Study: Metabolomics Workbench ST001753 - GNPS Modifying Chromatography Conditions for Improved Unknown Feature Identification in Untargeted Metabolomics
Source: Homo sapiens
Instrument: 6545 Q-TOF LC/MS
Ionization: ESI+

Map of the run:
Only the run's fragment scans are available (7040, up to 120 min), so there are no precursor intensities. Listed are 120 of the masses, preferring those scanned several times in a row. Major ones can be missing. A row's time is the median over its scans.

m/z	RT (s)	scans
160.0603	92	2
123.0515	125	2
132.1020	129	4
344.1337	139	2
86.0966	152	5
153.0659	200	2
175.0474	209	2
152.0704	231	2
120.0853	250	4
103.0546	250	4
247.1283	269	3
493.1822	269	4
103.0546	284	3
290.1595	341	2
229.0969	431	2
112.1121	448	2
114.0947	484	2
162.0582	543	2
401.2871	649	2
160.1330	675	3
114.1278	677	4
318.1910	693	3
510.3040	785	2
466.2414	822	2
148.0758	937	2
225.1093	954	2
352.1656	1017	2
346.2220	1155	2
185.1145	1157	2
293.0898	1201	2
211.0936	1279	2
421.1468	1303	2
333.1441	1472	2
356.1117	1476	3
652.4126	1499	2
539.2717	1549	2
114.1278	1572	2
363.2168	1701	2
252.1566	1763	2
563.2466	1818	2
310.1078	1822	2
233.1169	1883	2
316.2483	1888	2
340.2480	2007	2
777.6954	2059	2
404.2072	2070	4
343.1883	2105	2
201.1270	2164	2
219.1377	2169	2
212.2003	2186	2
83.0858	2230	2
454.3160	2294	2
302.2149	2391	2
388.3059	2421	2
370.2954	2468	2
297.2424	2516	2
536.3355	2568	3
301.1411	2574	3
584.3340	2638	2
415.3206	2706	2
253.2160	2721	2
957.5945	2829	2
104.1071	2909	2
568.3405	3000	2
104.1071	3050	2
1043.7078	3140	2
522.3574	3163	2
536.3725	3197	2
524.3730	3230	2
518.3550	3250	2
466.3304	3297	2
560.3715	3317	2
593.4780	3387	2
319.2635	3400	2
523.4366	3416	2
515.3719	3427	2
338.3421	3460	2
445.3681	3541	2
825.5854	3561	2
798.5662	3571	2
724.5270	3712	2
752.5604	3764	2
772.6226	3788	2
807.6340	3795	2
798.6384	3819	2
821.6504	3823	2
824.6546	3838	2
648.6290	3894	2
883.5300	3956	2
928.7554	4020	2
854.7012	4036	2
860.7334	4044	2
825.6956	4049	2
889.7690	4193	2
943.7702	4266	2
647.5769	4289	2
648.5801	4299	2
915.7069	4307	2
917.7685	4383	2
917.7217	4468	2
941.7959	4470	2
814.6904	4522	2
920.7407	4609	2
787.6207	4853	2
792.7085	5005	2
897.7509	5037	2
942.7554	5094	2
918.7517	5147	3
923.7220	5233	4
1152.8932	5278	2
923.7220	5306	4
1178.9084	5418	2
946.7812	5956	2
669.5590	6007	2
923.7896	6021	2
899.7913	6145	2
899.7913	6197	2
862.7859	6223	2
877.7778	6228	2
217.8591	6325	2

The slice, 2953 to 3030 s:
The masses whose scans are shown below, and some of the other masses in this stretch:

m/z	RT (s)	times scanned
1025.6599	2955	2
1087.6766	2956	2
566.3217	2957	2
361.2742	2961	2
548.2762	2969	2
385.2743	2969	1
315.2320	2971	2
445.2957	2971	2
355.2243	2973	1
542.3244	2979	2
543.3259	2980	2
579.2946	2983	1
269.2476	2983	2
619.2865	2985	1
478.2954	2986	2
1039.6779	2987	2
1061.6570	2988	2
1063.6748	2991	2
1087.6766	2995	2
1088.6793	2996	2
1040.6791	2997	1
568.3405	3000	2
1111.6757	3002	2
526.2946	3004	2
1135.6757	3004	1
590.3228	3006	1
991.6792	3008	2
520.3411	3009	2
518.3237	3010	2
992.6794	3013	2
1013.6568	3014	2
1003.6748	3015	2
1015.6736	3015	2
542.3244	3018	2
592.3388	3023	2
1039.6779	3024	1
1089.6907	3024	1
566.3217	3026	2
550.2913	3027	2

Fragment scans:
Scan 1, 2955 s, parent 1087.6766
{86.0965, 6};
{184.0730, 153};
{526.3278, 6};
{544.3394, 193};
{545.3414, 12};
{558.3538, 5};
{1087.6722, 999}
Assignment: The ion is C56H101N2O14P2+.

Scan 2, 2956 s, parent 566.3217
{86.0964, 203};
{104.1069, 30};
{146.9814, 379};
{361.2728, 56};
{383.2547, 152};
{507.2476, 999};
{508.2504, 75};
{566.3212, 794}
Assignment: Likely the lipid LPC 20:4 (C28H50NO7P, [M+Na]+).
Annotated peaks:
  86.0964 = C5H12N+
  146.9814 = C2H5NaO4P+
  361.2728 = C23H37O3+
  507.2476 = C25H41NaO7P+
  566.3212 = precursor

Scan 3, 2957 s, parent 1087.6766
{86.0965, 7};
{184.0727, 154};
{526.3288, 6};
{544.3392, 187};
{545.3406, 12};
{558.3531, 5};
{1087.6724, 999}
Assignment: The ion is C56H101N2O14P2+.

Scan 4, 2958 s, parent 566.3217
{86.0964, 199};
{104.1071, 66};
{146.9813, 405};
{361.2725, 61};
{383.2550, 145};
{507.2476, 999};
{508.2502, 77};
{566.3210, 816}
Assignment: Likely the lipid LPC 20:4 (C28H50NO7P, [M+Na]+).
Annotated peaks:
  86.0964 = C5H12N+
  104.1071 = C5H14NO+
  146.9813 = C2H5NaO4P+
  361.2725 = C23H37O3+
  507.2476 = C25H41NaO7P+
  566.3210 = precursor

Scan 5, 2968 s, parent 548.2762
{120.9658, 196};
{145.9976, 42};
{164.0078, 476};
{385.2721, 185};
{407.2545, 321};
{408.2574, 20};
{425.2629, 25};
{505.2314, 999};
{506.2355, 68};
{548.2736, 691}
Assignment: A weak lead: LPE 22:6, C27H44NO7P, [M+Na]+.
Annotated peaks:
  145.9976 = C2H6NNaO3P+
  164.0078 = C2H8NNaO4P+
  407.2545 = C25H36NaO3+
  505.2314 = C25H39NaO7P+
  548.2736 = precursor

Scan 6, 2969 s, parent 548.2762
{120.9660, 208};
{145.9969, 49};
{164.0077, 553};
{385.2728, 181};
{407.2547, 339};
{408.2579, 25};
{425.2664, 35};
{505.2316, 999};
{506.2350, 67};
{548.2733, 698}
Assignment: A weak lead: LPE 22:6, C27H44NO7P, [M+Na]+.
Annotated peaks:
  145.9969 = C2H6NNaO3P+
  164.0077 = C2H8NNaO4P+
  385.2728 = C25H37O3+
  407.2547 = C25H36NaO3+
  505.2316 = C25H39NaO7P+
  548.2733 = precursor

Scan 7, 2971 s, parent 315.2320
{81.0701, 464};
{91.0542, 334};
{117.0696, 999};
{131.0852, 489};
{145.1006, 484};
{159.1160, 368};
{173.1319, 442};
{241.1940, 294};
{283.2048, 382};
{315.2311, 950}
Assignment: A weak lead: FA 20:5;O methyl ester, C21H32O3, [M+H-H2O]+.
Annotated peaks:
  81.0701 = C6H9+
  91.0542 = C7H7+
  117.0696 = C9H9+
  131.0852 = C10H11+
  145.1006 = C11H13+
  159.1160 = C12H15+
  173.1319 = C13H17+
  241.1940 = C18H25+
  283.2048 = C20H27O+
  315.2311 = precursor

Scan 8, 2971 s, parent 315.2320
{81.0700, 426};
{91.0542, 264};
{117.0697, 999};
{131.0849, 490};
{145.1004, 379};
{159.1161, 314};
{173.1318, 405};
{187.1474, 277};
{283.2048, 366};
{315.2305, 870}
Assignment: A weak lead: FA 20:5;O methyl ester, C21H32O3, [M+H-H2O]+.
Annotated peaks:
  81.0700 = C6H9+
  91.0542 = C7H7+
  117.0697 = C9H9+
  131.0849 = C10H11+
  145.1004 = C11H13+
  159.1161 = C12H15+
  173.1318 = C13H17+
  187.1474 = C14H19+
  283.2048 = C20H27O+
  315.2305 = precursor

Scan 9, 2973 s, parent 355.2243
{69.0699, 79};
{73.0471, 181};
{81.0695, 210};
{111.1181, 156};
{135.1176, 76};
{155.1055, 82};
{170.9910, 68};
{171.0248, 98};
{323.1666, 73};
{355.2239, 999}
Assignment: Tentative composition C21H32NaO3+.

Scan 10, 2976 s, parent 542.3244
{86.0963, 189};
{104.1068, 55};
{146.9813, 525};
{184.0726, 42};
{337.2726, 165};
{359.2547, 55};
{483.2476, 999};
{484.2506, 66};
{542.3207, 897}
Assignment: Ion C26H50NNaO7P+, likely [M+Na]+ of C26H50NO7P; structure open.
Annotated peaks:
  86.0963 = C5H12N+
  104.1068 = C5H14NO+
  146.9813 = C2H5NaO4P+
  337.2726 = C21H37O3+
  359.2547 = C21H36NaO3+
  483.2476 = C23H41NaO7P+
  542.3207 = precursor

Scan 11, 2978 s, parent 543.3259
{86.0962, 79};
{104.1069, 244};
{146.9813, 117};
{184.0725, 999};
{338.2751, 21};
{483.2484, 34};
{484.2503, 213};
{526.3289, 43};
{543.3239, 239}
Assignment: The ion is C26H50NNaO7P+. What was isolated is the M+1 isotope of that ion.

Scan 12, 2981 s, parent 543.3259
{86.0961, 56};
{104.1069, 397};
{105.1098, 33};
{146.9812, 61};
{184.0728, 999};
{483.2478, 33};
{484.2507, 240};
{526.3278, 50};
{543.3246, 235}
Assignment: The ion is C26H50NNaO7P+. What was isolated is the M+1 isotope of that ion.

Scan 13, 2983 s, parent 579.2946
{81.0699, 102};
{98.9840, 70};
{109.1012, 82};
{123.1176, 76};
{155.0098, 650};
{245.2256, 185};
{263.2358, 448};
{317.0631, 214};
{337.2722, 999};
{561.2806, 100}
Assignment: Tentative composition C27H48O11P+.
Annotated peaks:
  81.0699 = C6H9+
  98.9840 = H4O4P+
  109.1012 = C8H13+
  155.0098 = C3H8O5P+
  245.2256 = C18H29+
  263.2358 = C18H31O+
  317.0631 = C9H18O10P+
  337.2722 = C21H37O3+
  561.2806 = C27H46O10P+

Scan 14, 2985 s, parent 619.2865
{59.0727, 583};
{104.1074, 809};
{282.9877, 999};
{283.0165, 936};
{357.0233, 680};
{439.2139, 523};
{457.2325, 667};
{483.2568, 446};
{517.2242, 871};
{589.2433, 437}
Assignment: Mass differences fit C6H10O5 to 457.2325. Fragments with one fitting formula: 104.1074 C5H14NO+.

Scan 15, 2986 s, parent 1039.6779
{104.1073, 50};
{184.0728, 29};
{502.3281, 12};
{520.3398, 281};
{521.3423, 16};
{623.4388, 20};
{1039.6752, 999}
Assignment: Tentative composition C52H101N2O14P2+.

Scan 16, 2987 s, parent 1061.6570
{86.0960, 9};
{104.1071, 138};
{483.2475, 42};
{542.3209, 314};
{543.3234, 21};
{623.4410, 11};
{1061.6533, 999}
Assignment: The ion is C52H100N2NaO14P2+.

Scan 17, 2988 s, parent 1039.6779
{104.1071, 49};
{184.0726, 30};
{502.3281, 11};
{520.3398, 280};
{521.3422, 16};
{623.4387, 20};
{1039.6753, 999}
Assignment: Tentative composition C52H101N2O14P2+.

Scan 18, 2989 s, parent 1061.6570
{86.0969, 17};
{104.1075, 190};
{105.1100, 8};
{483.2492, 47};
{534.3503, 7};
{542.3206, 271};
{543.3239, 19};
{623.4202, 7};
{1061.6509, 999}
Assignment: The ion is C52H100N2NaO14P2+.

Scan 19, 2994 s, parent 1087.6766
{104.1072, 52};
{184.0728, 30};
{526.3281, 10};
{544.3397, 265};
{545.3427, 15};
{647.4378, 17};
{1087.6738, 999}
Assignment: The ion is C56H101N2O14P2+.

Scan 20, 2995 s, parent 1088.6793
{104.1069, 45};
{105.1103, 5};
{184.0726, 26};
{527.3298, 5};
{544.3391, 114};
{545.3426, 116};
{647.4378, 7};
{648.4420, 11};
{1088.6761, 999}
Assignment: Tentative composition C56H101N2O14P2+. What was isolated is the M+1 isotope of that ion.

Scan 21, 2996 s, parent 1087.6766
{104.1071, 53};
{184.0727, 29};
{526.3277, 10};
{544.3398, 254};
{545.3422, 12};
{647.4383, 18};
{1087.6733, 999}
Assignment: The ion is C56H101N2O14P2+.

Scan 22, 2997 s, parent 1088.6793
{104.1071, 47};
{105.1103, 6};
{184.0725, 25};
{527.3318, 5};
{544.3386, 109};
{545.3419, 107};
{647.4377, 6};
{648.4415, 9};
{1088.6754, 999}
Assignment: Tentative composition C56H101N2O14P2+. What was isolated is the M+1 isotope of that ion.

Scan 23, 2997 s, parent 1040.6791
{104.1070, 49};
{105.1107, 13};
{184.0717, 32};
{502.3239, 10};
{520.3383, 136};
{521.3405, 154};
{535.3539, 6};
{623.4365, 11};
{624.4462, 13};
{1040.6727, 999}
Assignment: Tentative composition C52H101N2O14P2+. What was isolated is the M+1 isotope of that ion.

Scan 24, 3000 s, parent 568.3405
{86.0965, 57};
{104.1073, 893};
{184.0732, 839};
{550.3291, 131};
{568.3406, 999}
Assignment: Lipid: LPC 22:6 (C30H50NO7P, [M+H]+).
Annotated peaks:
  86.0965 = C5H12N+
  104.1073 = C5H14NO+
  184.0732 = C5H15NO4P+
  550.3291 = C30H49NO6P+
  568.3406 = precursor

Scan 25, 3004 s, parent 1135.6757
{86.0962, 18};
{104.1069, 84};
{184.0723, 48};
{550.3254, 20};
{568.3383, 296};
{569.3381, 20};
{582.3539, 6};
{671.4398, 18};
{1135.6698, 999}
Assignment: Elutes with scan 24, and together they fit one molecule, C30H50NO7P, as [M+H]+ there and [2M+H]+ here. That would make the ion C60H101N2O14P2+.

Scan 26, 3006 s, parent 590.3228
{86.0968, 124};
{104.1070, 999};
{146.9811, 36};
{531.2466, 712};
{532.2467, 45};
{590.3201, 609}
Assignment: A weak lead: LPC 22:6, C30H50NO7P, [M+Na]+.
Annotated peaks:
  86.0968 = C5H12N+
  104.1070 = C5H14NO+
  531.2466 = C27H41NaO7P+
  590.3201 = precursor

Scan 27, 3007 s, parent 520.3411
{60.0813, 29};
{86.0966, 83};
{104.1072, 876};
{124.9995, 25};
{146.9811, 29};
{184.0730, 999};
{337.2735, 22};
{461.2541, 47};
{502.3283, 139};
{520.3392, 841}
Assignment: Likely the lipid LPC 18:2 (C26H50NO7P, [M+H]+).
Annotated peaks:
  86.0966 = C5H12N+
  104.1072 = C5H14NO+
  184.0730 = C5H15NO4P+
  502.3283 = C26H49NO6P+
  520.3392 = precursor

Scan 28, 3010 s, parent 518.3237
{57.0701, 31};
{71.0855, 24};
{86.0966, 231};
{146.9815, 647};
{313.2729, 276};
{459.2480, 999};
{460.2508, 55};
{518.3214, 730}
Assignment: Likely the lipid LPC 16:0 (C24H50NO7P, [M+Na]+).
Annotated peaks:
  86.0966 = C5H12N+
  146.9815 = C2H5NaO4P+
  313.2729 = C19H37O3+
  459.2480 = C21H41NaO7P+
  518.3214 = precursor

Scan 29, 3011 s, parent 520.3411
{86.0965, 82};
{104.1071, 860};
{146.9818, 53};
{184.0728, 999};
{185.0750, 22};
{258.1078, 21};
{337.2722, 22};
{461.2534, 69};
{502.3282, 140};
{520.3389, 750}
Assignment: Likely the lipid LPC 18:2 (C26H50NO7P, [M+H]+).
Annotated peaks:
  86.0965 = C5H12N+
  104.1071 = C5H14NO+
  184.0728 = C5H15NO4P+
  502.3282 = C26H49NO6P+
  520.3389 = precursor

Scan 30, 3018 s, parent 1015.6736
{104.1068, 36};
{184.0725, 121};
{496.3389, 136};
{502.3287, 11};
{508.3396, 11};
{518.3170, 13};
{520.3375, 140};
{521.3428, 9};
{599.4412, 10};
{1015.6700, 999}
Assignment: Tentative composition C50H101N2O14P2+. Another ion of the same compound would help confirm this.
Annotated peaks:
  104.1068 = C5H14NO+
  184.0725 = C5H15NO4P+
  599.4412 = C34H64O6P+
  1015.6700 = precursor

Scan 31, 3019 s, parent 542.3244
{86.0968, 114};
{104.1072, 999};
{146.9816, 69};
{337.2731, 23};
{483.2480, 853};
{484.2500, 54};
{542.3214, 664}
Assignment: Ion C26H50NNaO7P+, likely [M+Na]+ of C26H50NO7P; structure open.
Annotated peaks:
  86.0968 = C5H12N+
  104.1072 = C5H14NO+
  146.9816 = C2H5NaO4P+
  483.2480 = C23H41NaO7P+
  542.3214 = precursor

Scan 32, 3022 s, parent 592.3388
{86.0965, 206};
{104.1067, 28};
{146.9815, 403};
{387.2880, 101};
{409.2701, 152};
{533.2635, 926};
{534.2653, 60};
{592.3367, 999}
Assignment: Likely the lipid LPC 22:5 (C30H52NO7P, [M+Na]+).
Annotated peaks:
  86.0965 = C5H12N+
  146.9815 = C2H5NaO4P+
  533.2635 = C27H43NaO7P+
  592.3367 = precursor

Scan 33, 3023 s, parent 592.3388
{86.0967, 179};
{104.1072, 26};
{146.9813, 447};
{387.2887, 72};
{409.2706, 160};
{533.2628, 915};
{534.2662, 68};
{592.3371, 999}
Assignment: Likely the lipid LPC 22:5 (C30H52NO7P, [M+Na]+).
Annotated peaks:
  86.0967 = C5H12N+
  146.9813 = C2H5NaO4P+
  387.2887 = C25H39O3+
  533.2628 = C27H43NaO7P+
  592.3371 = precursor

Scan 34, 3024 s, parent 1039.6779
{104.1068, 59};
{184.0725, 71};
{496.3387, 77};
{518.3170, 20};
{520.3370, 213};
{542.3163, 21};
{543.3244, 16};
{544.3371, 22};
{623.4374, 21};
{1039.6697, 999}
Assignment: Tentative composition C52H101N2O14P2+. Another ion of the same compound would help confirm this.

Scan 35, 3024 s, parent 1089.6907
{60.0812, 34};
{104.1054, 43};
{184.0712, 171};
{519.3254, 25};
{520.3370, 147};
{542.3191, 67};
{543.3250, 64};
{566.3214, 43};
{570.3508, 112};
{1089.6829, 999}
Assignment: Fragments with one fitting formula: 60.0812 C3H10N+.

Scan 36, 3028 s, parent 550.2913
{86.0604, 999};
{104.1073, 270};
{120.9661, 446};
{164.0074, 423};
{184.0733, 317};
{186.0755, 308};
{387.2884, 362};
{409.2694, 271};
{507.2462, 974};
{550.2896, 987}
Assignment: Tentative composition C27H46NNaO7P+.
Annotated peaks:
  86.0604 = C4H8NO+
  104.1073 = C5H14NO+
  164.0074 = C2H8NNaO4P+
  186.0755 = C8H12NO4+
  387.2884 = C25H39O3+
  409.2694 = C25H38NaO3+
  507.2462 = C25H41NaO7P+
  550.2896 = precursor

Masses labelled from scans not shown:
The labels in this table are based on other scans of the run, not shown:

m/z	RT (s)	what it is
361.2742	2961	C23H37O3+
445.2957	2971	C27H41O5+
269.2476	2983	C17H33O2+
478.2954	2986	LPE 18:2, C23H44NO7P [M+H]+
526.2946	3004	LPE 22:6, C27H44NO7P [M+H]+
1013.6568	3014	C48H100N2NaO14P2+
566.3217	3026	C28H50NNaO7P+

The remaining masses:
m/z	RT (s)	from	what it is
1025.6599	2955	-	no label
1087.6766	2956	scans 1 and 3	probably C56H101N2O14P2+
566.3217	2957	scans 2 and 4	likely LPC 20:4, C28H50NO7P [M+Na]+
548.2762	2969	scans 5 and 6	tentatively LPE 22:6, C27H44NO7P [M+Na]+
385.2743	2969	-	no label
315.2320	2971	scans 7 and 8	tentatively FA 20:5;O methyl ester, C21H32O3 [M+H-H2O]+
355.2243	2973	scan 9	tentatively C21H32NaO3+
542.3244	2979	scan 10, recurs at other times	probably C26H50NO7P [M+Na]+ (perhaps background, or a peak's tail)
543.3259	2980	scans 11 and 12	perhaps an isotope peak of C26H50NNaO7P+
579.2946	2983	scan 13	tentatively C27H48O11P+
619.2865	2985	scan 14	no label
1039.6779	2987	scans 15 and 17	tentatively C52H101N2O14P2+
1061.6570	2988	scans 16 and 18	probably C52H100N2NaO14P2+
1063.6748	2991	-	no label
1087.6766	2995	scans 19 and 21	probably C56H101N2O14P2+
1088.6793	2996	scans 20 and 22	perhaps an isotope peak of C56H101N2O14P2+
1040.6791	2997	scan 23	perhaps an isotope peak of C52H101N2O14P2+
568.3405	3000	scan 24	LPC 22:6, C30H50NO7P [M+H]+
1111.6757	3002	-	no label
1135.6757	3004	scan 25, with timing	probably [2M+H]+ of the molecule that gives 568.3405 (LPC 22:6)
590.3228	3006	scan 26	tentatively LPC 22:6, C30H50NO7P [M+Na]+
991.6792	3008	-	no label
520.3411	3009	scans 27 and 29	likely LPC 18:2, C26H50NO7P [M+H]+
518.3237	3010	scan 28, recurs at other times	likely LPC 16:0, C24H50NO7P [M+Na]+ (perhaps background, or a peak's tail)
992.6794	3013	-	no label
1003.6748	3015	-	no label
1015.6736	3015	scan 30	tentatively C50H101N2O14P2+
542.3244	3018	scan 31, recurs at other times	probably C26H50NO7P [M+Na]+ (perhaps background, or a peak's tail)
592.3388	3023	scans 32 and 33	likely LPC 22:5, C30H52NO7P [M+Na]+
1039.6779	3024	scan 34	tentatively C52H101N2O14P2+
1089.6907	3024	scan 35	no label
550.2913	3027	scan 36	tentatively C27H46NNaO7P+

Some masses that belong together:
- At 3000 s, 2 masses probably come from one molecule, LPC 22:6 (C30H50NO7P): 568.3405 [M+H]+ and 1135.6757 [2M+H]+.